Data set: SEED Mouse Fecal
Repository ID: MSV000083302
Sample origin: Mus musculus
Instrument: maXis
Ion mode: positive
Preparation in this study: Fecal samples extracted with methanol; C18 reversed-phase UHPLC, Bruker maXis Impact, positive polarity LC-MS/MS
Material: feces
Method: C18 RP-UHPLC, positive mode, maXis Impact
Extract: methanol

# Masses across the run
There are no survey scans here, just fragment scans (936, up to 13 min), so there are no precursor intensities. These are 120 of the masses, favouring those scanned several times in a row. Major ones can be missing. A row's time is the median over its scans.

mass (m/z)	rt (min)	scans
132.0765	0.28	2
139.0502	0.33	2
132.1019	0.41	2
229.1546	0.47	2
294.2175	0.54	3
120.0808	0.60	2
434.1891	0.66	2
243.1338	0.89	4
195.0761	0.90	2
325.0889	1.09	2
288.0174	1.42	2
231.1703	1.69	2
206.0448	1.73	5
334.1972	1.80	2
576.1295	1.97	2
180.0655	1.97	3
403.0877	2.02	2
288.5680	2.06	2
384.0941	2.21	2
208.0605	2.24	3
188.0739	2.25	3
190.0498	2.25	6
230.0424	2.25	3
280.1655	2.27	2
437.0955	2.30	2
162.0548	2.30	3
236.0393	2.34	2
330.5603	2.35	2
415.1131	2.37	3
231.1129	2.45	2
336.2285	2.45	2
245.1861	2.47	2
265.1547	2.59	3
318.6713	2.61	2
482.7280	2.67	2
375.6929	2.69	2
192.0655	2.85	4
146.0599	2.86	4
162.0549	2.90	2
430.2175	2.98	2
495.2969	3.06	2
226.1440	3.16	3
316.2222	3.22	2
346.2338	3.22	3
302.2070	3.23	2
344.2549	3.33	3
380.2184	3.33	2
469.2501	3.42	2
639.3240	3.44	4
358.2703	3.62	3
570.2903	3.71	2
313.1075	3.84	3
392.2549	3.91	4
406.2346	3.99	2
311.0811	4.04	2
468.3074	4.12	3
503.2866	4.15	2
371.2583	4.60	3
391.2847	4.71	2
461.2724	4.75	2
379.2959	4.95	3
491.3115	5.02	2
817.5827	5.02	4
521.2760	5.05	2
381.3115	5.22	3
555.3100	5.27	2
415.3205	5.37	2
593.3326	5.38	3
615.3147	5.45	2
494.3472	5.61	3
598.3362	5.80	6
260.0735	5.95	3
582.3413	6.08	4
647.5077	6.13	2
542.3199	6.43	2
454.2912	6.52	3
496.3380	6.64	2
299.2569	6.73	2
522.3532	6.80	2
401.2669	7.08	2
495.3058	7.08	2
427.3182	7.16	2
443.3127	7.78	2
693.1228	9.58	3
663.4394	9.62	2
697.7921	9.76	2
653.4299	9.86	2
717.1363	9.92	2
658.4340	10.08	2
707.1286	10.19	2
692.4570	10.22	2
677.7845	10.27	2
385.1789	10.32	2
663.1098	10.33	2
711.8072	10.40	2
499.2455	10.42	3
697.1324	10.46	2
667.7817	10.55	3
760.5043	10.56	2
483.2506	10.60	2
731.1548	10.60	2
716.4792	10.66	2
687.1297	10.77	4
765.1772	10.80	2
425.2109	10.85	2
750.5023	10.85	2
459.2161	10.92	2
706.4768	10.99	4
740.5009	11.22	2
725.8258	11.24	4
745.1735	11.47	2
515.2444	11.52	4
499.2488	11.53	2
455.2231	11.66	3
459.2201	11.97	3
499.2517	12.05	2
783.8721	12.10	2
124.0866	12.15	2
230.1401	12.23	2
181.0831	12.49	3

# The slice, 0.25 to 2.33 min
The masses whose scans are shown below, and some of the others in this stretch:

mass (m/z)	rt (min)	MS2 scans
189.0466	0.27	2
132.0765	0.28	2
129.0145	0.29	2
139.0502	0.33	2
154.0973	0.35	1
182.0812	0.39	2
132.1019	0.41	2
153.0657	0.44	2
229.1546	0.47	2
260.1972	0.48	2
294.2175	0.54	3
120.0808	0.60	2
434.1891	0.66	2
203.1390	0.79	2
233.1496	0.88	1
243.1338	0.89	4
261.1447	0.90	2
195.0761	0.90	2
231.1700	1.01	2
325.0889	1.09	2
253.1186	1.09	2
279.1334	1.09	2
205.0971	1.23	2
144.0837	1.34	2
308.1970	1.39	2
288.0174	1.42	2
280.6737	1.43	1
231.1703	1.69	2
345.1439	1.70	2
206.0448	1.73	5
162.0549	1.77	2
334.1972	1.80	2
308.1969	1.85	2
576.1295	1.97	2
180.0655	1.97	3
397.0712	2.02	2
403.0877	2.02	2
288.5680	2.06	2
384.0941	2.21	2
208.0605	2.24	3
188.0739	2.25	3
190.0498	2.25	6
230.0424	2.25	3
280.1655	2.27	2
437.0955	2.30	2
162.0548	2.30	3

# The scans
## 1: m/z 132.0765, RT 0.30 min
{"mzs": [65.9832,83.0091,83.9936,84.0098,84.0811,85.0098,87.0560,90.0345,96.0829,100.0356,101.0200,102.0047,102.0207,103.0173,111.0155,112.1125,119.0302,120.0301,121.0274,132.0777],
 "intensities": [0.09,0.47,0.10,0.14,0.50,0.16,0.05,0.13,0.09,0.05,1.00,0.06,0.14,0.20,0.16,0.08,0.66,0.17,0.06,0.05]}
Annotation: Reads as magnesium adduct ion (MgC6H13Na+).

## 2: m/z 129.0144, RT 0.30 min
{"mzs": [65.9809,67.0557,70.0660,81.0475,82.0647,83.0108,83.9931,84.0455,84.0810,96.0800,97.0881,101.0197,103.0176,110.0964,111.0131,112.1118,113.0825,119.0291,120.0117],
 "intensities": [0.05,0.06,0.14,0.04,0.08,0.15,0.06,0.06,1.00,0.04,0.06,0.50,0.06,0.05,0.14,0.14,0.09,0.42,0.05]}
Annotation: Reads as magnesium adduct ion (MgC2H5N2O3+). This scan alone may not settle the call.

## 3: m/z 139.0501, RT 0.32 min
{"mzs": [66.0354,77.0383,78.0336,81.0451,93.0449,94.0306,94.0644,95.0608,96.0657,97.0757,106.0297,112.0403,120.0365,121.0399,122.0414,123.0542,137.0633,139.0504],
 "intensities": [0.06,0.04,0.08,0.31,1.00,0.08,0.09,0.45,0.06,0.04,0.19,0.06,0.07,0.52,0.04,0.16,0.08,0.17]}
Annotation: [M+H]+ of C6H6N2O2, probably Urocanic acid, O=C(O)C=Cc1cnc[nH]1.
Annotated peaks: m/z 78.0336 C5H4N+ loss of CH3NO2; m/z 81.0451 C4H5N2+ loss of C2H2O2; m/z 93.0449 C5H5N2+ loss of CH2O2; m/z 95.0608 C5H7N2+ loss of CO2; m/z 112.0403 C5H6NO2+ loss of HCN; m/z 121.0399 C6H5N2O+ loss of H2O; m/z 139.0504 C6H7N2O2+ (precursor)
Structure candidates for C6H6N2O2 [M+H]+, most likely first: 83% Urocanic acid, O=C(O)C=Cc1cnc[nH]1; 17% other

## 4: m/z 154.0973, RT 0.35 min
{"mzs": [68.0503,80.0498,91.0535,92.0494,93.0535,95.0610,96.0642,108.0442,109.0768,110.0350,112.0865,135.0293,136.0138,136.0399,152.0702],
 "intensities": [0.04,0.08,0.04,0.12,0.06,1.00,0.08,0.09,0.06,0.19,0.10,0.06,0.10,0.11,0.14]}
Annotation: Ion C7H12N3O+, likely [M+H]+ of C7H11N3O; structure open.
Annotated peaks: m/z 68.0503 C4H6N+ loss of C3H6N2O; m/z 80.0498 C5H6N+ loss of C2H6N2O; m/z 92.0494 C6H6N+ loss of CH6N2O; m/z 95.0610 C5H7N2+ loss of C2H5NO; m/z 108.0442 C6H6NO+ loss of CH6N2; m/z 109.0768 C6H9N2+ loss of CH3NO; m/z 110.0350 C4H4N3O+ loss of C3H8; m/z 112.0865 C5H10N3+ loss of C2H2O
Structure candidates for C7H11N3O [M+H]+, most likely first: 28% N-Acetylhistamine, CC(=O)NCCc1c[nH]cn1; 72% other

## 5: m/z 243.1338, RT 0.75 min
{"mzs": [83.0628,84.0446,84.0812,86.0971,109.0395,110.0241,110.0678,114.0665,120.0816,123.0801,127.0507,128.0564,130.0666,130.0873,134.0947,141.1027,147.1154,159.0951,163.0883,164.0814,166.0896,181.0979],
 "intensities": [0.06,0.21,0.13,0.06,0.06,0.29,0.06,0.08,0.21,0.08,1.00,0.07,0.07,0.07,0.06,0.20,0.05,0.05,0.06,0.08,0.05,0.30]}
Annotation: Ion formula probably C11H19N2O4+.
Annotated peaks: m/z 84.0446 C4H6NO+; m/z 84.0812 C5H10N+; m/z 86.0971 C5H12N+; m/z 109.0395 C5H5N2O+; m/z 110.0241 C5H4NO2+; m/z 120.0816 C8H10N+; m/z 123.0801 C8H11O+; m/z 127.0507 C5H7N2O2+; m/z 130.0873 C6H12NO2+; m/z 141.1027 C7H13N2O+; m/z 181.0979 C9H13N2O2+ loss of C2H6O2

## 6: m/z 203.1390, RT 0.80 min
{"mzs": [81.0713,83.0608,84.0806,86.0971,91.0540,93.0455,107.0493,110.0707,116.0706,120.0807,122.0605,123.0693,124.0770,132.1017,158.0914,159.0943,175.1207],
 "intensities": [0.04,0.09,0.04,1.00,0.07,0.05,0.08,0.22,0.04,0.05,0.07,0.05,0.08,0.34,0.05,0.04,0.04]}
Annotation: Ion C9H19N2O3+, likely [M+H]+ of C9H18N2O3; structure open. Likely class: Carboxylic acids and derivatives.
Annotated peaks: m/z 83.0608 C4H7N2+; m/z 84.0806 C5H10N+; m/z 86.0971 C5H12N+; m/z 91.0540 C7H7+; m/z 93.0455 C5H5N2+; m/z 107.0493 C7H7O+; m/z 116.0706 C5H10NO2+ loss of C4H9NO; m/z 120.0807 C8H10N+; m/z 122.0605 C7H8NO+; m/z 132.1017 C6H14NO2+ loss of C3H5NO

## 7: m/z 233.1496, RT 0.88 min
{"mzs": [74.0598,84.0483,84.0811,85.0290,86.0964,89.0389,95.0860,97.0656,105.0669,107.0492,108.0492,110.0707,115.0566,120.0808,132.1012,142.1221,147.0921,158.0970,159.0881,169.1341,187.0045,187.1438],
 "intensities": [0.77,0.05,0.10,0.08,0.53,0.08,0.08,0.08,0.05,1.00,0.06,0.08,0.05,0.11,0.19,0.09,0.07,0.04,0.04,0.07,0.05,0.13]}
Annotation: Ion C10H21N2O4+, likely [M+H]+ of C10H20N2O4; structure open.
Annotated peaks: m/z 74.0598 C3H8NO+; m/z 84.0811 C5H10N+; m/z 85.0290 C4H5O2+; m/z 86.0964 C5H12N+; m/z 89.0389 C7H5+; m/z 95.0860 C7H11+; m/z 97.0656 C6H9O+; m/z 105.0669 C3H9N2O2+; m/z 107.0492 C7H7O+; m/z 120.0808 C8H10N+; m/z 132.1012 C6H14NO2+; m/z 142.1221 C8H16NO+ loss of C2H5NO3; m/z 147.0921 C9H11N2+; m/z 169.1341 C9H17N2O+ loss of CH2O2 + H2O; m/z 187.1438 C9H19N2O2+ loss of CH2O2

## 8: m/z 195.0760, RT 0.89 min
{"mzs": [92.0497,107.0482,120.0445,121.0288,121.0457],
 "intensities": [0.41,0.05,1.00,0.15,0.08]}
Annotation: [M+H]+ of 4-Aminohippuric acid (C9H10N2O3); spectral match. Nc1ccc(C(=O)NCC(=O)O)cc1.
Annotated peaks: m/z 92.0497 C6H6N+ (piece *c1ccc(N)cc1); m/z 120.0445 C7H6NO+ (piece *C(=O)c1ccc(N)cc1)

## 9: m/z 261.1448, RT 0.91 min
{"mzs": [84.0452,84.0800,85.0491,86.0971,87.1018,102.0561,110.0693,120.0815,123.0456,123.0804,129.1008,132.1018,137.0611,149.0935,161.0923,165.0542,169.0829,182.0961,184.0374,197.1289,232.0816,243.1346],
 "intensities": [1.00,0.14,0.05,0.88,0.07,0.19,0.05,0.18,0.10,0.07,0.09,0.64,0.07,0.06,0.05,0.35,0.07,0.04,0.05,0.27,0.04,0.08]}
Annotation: Ion C11H21N2O5+, likely [M+H]+ of C11H20N2O5; structure open.
Annotated peaks: m/z 84.0452 C4H6NO+; m/z 84.0800 C5H10N+; m/z 86.0971 C5H12N+; m/z 120.0815 C8H10N+; m/z 123.0804 C8H11O+; m/z 129.1008 C6H13N2O+; m/z 132.1018 C6H14NO2+; m/z 161.0923 C6H13N2O3+; m/z 165.0542 C9H9O3+; m/z 169.0829 C4H13N2O5+ loss of C7H8; m/z 197.1289 C10H17N2O2+ loss of CH2O2 + H2O; m/z 243.1346 C11H19N2O4+ loss of H2O
Structure candidates for C11H20N2O5 [M+H]+, most likely first: 50% Glu-Leu, CC(C)CC(NC(=O)C(N)CCC(=O)O)C(=O)O; 4% glutamylisoleucine, CCC(C)C(NC(=O)C(N)CCC(=O)O)C(=O)O; 46% other

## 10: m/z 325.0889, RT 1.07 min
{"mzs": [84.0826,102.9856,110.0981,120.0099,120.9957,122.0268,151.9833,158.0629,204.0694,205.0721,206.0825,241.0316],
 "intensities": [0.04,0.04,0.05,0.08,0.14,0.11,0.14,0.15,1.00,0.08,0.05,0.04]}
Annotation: Ion C11H21N2O5S2+, likely [M+H]+ of C11H20N2O5S2; structure open.
Annotated peaks: m/z 102.9856 C3H3O2S+; m/z 120.9957 C3H5O3S+; m/z 122.0268 C3H8NO2S+; m/z 151.9833 C3H6NO2S2+; m/z 158.0629 C7H12NOS+; m/z 204.0694 C8H14NO3S+; m/z 206.0825 C11H12NO3+; m/z 241.0316 C6H13N2O4S2+ loss of C5H8O
Structure candidates for C11H20N2O5S2 [M+H]+, most likely first: 22% CCCCC(=O)NC(CSSCC(N)C(=O)O)C(=O)O (in silico); 78% other

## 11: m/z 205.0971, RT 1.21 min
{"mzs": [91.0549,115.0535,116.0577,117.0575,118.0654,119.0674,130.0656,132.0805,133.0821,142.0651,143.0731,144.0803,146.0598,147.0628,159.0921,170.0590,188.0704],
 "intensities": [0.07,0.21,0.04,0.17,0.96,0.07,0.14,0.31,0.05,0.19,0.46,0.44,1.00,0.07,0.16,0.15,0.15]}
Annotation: Tryptophan, C11H12N2O2, [M+H]+, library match (level 2). SMILES [nH]1cc(CC(N)C(=O)O)c2ccccc12.
Annotated peaks: m/z 91.0549 C7H7+; m/z 115.0535 C9H7+ loss of C2H6N2O2; m/z 117.0575 C8H7N+•; m/z 118.0654 C8H8N+ (piece *c1c[nH]c2ccccc12); m/z 130.0656 C9H8N+ indolylmethyl (quinolinium); m/z 132.0805 C9H10N+ (piece *Cc1c[nH]c2ccccc12); m/z 142.0651 C10H8N+ loss of CH5NO2; m/z 143.0731 C10H9N+•; m/z 144.0803 C10H10N+ loss of CH3NO2; m/z 146.0598 C9H8NO+ loss of C2H5NO; m/z 159.0921 C10H11N2+ tryptophan immonium; m/z 170.0590 C11H8NO+ loss of H2O + NH3; m/z 188.0704 C11H10NO2+ loss of NH3

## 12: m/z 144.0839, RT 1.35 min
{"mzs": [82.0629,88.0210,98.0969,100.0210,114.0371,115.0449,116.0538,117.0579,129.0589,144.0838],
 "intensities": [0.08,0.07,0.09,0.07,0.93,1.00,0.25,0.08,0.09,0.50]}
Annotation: Ion formula probably C7H14NS+.
Annotated peaks: m/z 88.0210 C3H6NS+ loss of C4H8; m/z 98.0969 C6H12N+ loss of CH2S; m/z 100.0210 C4H6NS+ loss of C3H8; m/z 114.0371 C5H8NS+ loss of C2H6; m/z 116.0538 C5H10NS+ loss of C2H4; m/z 144.0838 C7H14NS+ (precursor)
Structure candidates, most likely first: 34% 3-ethyl-4,5-dimethyl-2H-1,3-thiazole, CCN1CSC(C)=C1C as [M+H]+; 12% 2-sec-Butyl-4,5-dihydrothiazole, CCC(C)C1=NCCS1 as [M+H]+; 3% 3,3-diethyl-2H-1,3-thiazol-3-ium, CC[N+]1(CC)C=CSC1 as [M]+; 51% other

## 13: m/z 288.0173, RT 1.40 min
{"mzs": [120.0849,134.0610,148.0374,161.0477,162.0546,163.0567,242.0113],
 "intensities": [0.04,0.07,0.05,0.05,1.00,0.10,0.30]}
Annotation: Ion C10H10NO7S+, likely [M+H]+ of C10H9NO7S; structure open.
Annotated peaks: m/z 134.0610 C8H8NO+; m/z 162.0546 C9H8NO2+; m/z 242.0113 C9H8NO5S+ loss of CH2O2
Structure candidates for C10H9NO7S [M+H]+, most likely first: 17% O=C(O)CC1C(=O)Nc2ccc(OS(=O)(=O)O)cc21 (in silico); 83% other

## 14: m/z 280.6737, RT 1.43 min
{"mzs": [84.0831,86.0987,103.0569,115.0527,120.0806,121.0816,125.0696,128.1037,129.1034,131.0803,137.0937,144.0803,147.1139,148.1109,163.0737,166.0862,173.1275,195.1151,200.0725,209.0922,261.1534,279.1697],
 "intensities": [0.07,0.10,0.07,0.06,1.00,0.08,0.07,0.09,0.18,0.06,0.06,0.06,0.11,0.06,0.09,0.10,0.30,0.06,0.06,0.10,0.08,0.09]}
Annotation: No formula scored well. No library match.

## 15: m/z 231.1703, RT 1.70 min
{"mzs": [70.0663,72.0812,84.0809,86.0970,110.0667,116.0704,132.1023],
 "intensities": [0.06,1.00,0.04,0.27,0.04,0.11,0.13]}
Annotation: Ion C11H23N2O3+, likely [M+H]+ of C11H22N2O3; structure open. Likely class: Carboxylic acids and derivatives.
Annotated peaks: m/z 70.0663 C4H8N+; m/z 72.0812 C4H10N+; m/z 84.0809 C5H10N+; m/z 86.0970 C5H12N+; m/z 116.0704 C5H10NO2+; m/z 132.1023 C6H14NO2+ loss of C5H9NO

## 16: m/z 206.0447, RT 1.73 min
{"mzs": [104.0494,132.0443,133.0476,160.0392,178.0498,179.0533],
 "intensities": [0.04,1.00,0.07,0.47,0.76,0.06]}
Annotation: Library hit: xanthurenic acid; C10H7NO4; [M+H]+; O=C(O)c1cc(O)c2cccc(O)c2n1.
Annotated peaks: m/z 104.0494 C7H6N+; m/z 132.0443 C8H6NO+ loss of C2H2O3; m/z 160.0392 C9H6NO2+ loss of CH2O2; m/z 178.0498 C9H8NO3+ loss of CO

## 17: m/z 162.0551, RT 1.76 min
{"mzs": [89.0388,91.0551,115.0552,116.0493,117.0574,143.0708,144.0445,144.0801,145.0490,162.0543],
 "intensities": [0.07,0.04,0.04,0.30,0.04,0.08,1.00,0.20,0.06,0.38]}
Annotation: Ion C9H8NO2+, likely [M+H]+ of C9H7NO2; structure open.
Annotated peaks: m/z 89.0388 C7H5+ loss of C2H3NO2; m/z 91.0551 C7H7+ loss of C2HNO2; m/z 116.0493 C8H6N+ loss of CH2O2; m/z 144.0445 C9H6NO+ loss of H2O; m/z 162.0543 C9H8NO2+ (precursor)
Structure candidates for C9H7NO2 [M+H]+, most likely first: 14% 2,4-Quinolinediol, Oc1cc(O)c2ccccc2n1; 6% 2,8-Quinolinediol, O=c1ccc2cccc(O)c2[nH]1; 4% quinoline-2,6-diol, Oc1ccc2nc(O)ccc2c1; 4% 7-hydroxy-1H-quinolin-2-one, O=c1ccc2ccc(O)cc2[nH]1; 72% other

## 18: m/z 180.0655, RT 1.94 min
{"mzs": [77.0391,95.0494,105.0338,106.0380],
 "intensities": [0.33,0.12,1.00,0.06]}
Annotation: Composition C9H10NO3+; not identified further.
Annotated peaks: m/z 77.0391 C6H5+; m/z 95.0494 C6H7O+ loss of C3H3NO2; m/z 105.0338 C7H5O+ loss of C2H5NO2

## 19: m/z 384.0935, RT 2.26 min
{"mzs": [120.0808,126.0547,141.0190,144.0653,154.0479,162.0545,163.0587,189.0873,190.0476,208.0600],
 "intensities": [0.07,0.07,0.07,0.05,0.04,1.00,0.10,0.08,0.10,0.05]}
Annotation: Ion C16H18NO10+, likely [M+H]+ of C16H17NO10; structure open. Likely class: Organooxygen compounds.
Annotated peaks: m/z 120.0808 C8H10N+; m/z 126.0547 C6H8NO2+; m/z 141.0190 C6H5O4+; m/z 144.0653 C6H10NO3+; m/z 162.0545 C9H8NO2+; m/z 208.0600 C10H10NO4+

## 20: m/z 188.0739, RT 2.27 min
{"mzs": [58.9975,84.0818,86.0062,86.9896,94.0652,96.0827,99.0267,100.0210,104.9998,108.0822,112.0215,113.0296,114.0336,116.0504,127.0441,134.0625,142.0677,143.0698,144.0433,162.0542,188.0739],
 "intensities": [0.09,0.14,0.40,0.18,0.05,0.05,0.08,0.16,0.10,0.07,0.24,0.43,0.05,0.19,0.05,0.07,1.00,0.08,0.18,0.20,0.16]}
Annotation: Ion C8H14NO2S+, likely [M+H]+ of C8H13NO2S; structure open.
Annotated peaks: m/z 84.0818 C5H10N+; m/z 86.0062 C3H4NS+; m/z 86.9896 C3H3OS+; m/z 94.0652 C6H8N+ loss of C2H6O2S; m/z 99.0267 C5H7S+ loss of C3H7NO2; m/z 100.0210 C4H6NS+ loss of C4H8O2; m/z 104.9998 C3H5O2S+ loss of C5H9N; m/z 112.0215 C5H6NS+ loss of C3H8O2; m/z 116.0504 C8H6N+; m/z 134.0625 C5H12NOS+ loss of C3H2O; m/z 142.0677 C7H12NS+ loss of CH2O2; m/z 188.0739 C8H14NO2S+ (precursor)
Structure candidates for C8H13NO2S [M+H]+, most likely first: 45% 2-butan-2-yl-4,5-dihydro-1,3-thiazole-4-carboxylic acid, CCC(C)C1=NC(C(=O)O)CS1; 5% CCCCC1=NC(C(=O)O)CS1 (in silico); 3% CCC1(C)C=NC(C(=O)O)CS1 (in silico); 47% other

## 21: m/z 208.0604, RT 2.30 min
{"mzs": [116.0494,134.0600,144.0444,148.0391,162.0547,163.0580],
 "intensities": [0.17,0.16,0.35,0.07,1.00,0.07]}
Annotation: Composition C10H10NO4+; not identified further.
Annotated peaks: m/z 116.0494 C8H6N+ loss of C2H4O4; m/z 134.0600 C8H8NO+ loss of C2H2O3; m/z 144.0444 C9H6NO+ loss of CH2O2 + H2O; m/z 148.0391 C8H6NO2+ loss of C2H4O2; m/z 162.0547 C9H8NO2+ loss of CH2O2

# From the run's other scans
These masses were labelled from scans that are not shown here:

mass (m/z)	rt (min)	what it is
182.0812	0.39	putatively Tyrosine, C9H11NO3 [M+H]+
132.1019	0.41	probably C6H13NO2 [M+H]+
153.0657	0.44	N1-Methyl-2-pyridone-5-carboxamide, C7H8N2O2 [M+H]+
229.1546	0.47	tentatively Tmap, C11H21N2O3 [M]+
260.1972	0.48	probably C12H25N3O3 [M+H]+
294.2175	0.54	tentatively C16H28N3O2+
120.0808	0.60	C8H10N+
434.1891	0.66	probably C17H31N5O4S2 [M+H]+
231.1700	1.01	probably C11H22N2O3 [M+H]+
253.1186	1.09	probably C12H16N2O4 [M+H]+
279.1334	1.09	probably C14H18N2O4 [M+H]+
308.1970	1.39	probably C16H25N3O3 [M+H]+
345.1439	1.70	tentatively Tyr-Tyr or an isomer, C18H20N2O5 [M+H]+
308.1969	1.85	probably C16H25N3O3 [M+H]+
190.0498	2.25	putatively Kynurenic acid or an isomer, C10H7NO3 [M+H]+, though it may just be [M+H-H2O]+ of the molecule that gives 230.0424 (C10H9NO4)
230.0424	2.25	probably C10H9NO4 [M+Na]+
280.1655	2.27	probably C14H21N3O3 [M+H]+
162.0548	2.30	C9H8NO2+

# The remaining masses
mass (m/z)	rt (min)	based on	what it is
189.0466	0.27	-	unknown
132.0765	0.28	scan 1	probably a magnesium adduct ion
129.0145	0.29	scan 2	probably a magnesium adduct ion
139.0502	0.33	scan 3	likely Urocanic acid, C6H6N2O2 [M+H]+
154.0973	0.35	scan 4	probably C7H11N3O [M+H]+
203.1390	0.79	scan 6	probably C9H18N2O3 [M+H]+
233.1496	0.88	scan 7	probably C10H20N2O4 [M+H]+
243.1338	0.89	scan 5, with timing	probably [M+H-H2O]+ of the molecule that gives 261.1447 (C11H20N2O5)
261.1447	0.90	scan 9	probably C11H20N2O5 [M+H]+
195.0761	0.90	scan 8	putatively 4-Aminohippuric acid, C9H10N2O3 [M+H]+
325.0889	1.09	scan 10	probably C11H20N2O5S2 [M+H]+
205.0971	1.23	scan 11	putatively Tryptophan, C11H12N2O2 [M+H]+
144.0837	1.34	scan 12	tentatively C7H14NS+
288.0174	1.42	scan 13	probably C10H9NO7S [M+H]+
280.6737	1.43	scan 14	unknown
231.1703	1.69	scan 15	probably C11H22N2O3 [M+H]+
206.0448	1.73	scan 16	putatively xanthurenic acid, C10H7NO4 [M+H]+
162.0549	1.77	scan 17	probably C9H7NO2 [M+H]+
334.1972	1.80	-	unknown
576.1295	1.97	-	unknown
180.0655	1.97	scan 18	C9H10NO3+
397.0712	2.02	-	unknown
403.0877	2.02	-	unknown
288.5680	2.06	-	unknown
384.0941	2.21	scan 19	probably C16H17NO10 [M+H]+
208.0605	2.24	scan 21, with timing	probably [M+H]+ of the molecule that gives 230.0424 (C10H9NO4)
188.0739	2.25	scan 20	probably C8H13NO2S [M+H]+
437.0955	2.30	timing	probably [2M+Na]+ of the molecule that gives 230.0424 (C10H9NO4)

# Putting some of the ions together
- At 0.90 min, 2 masses probably come from one molecule, C11H20N2O5: 261.1447 [M+H]+ and 243.1338 [M+H-H2O]+.
- At 2.25 min, 3 masses probably come from one molecule, C10H9NO4: 230.0424 [M+Na]+, 208.0605 [M+H]+ and 437.0955 [2M+Na]+.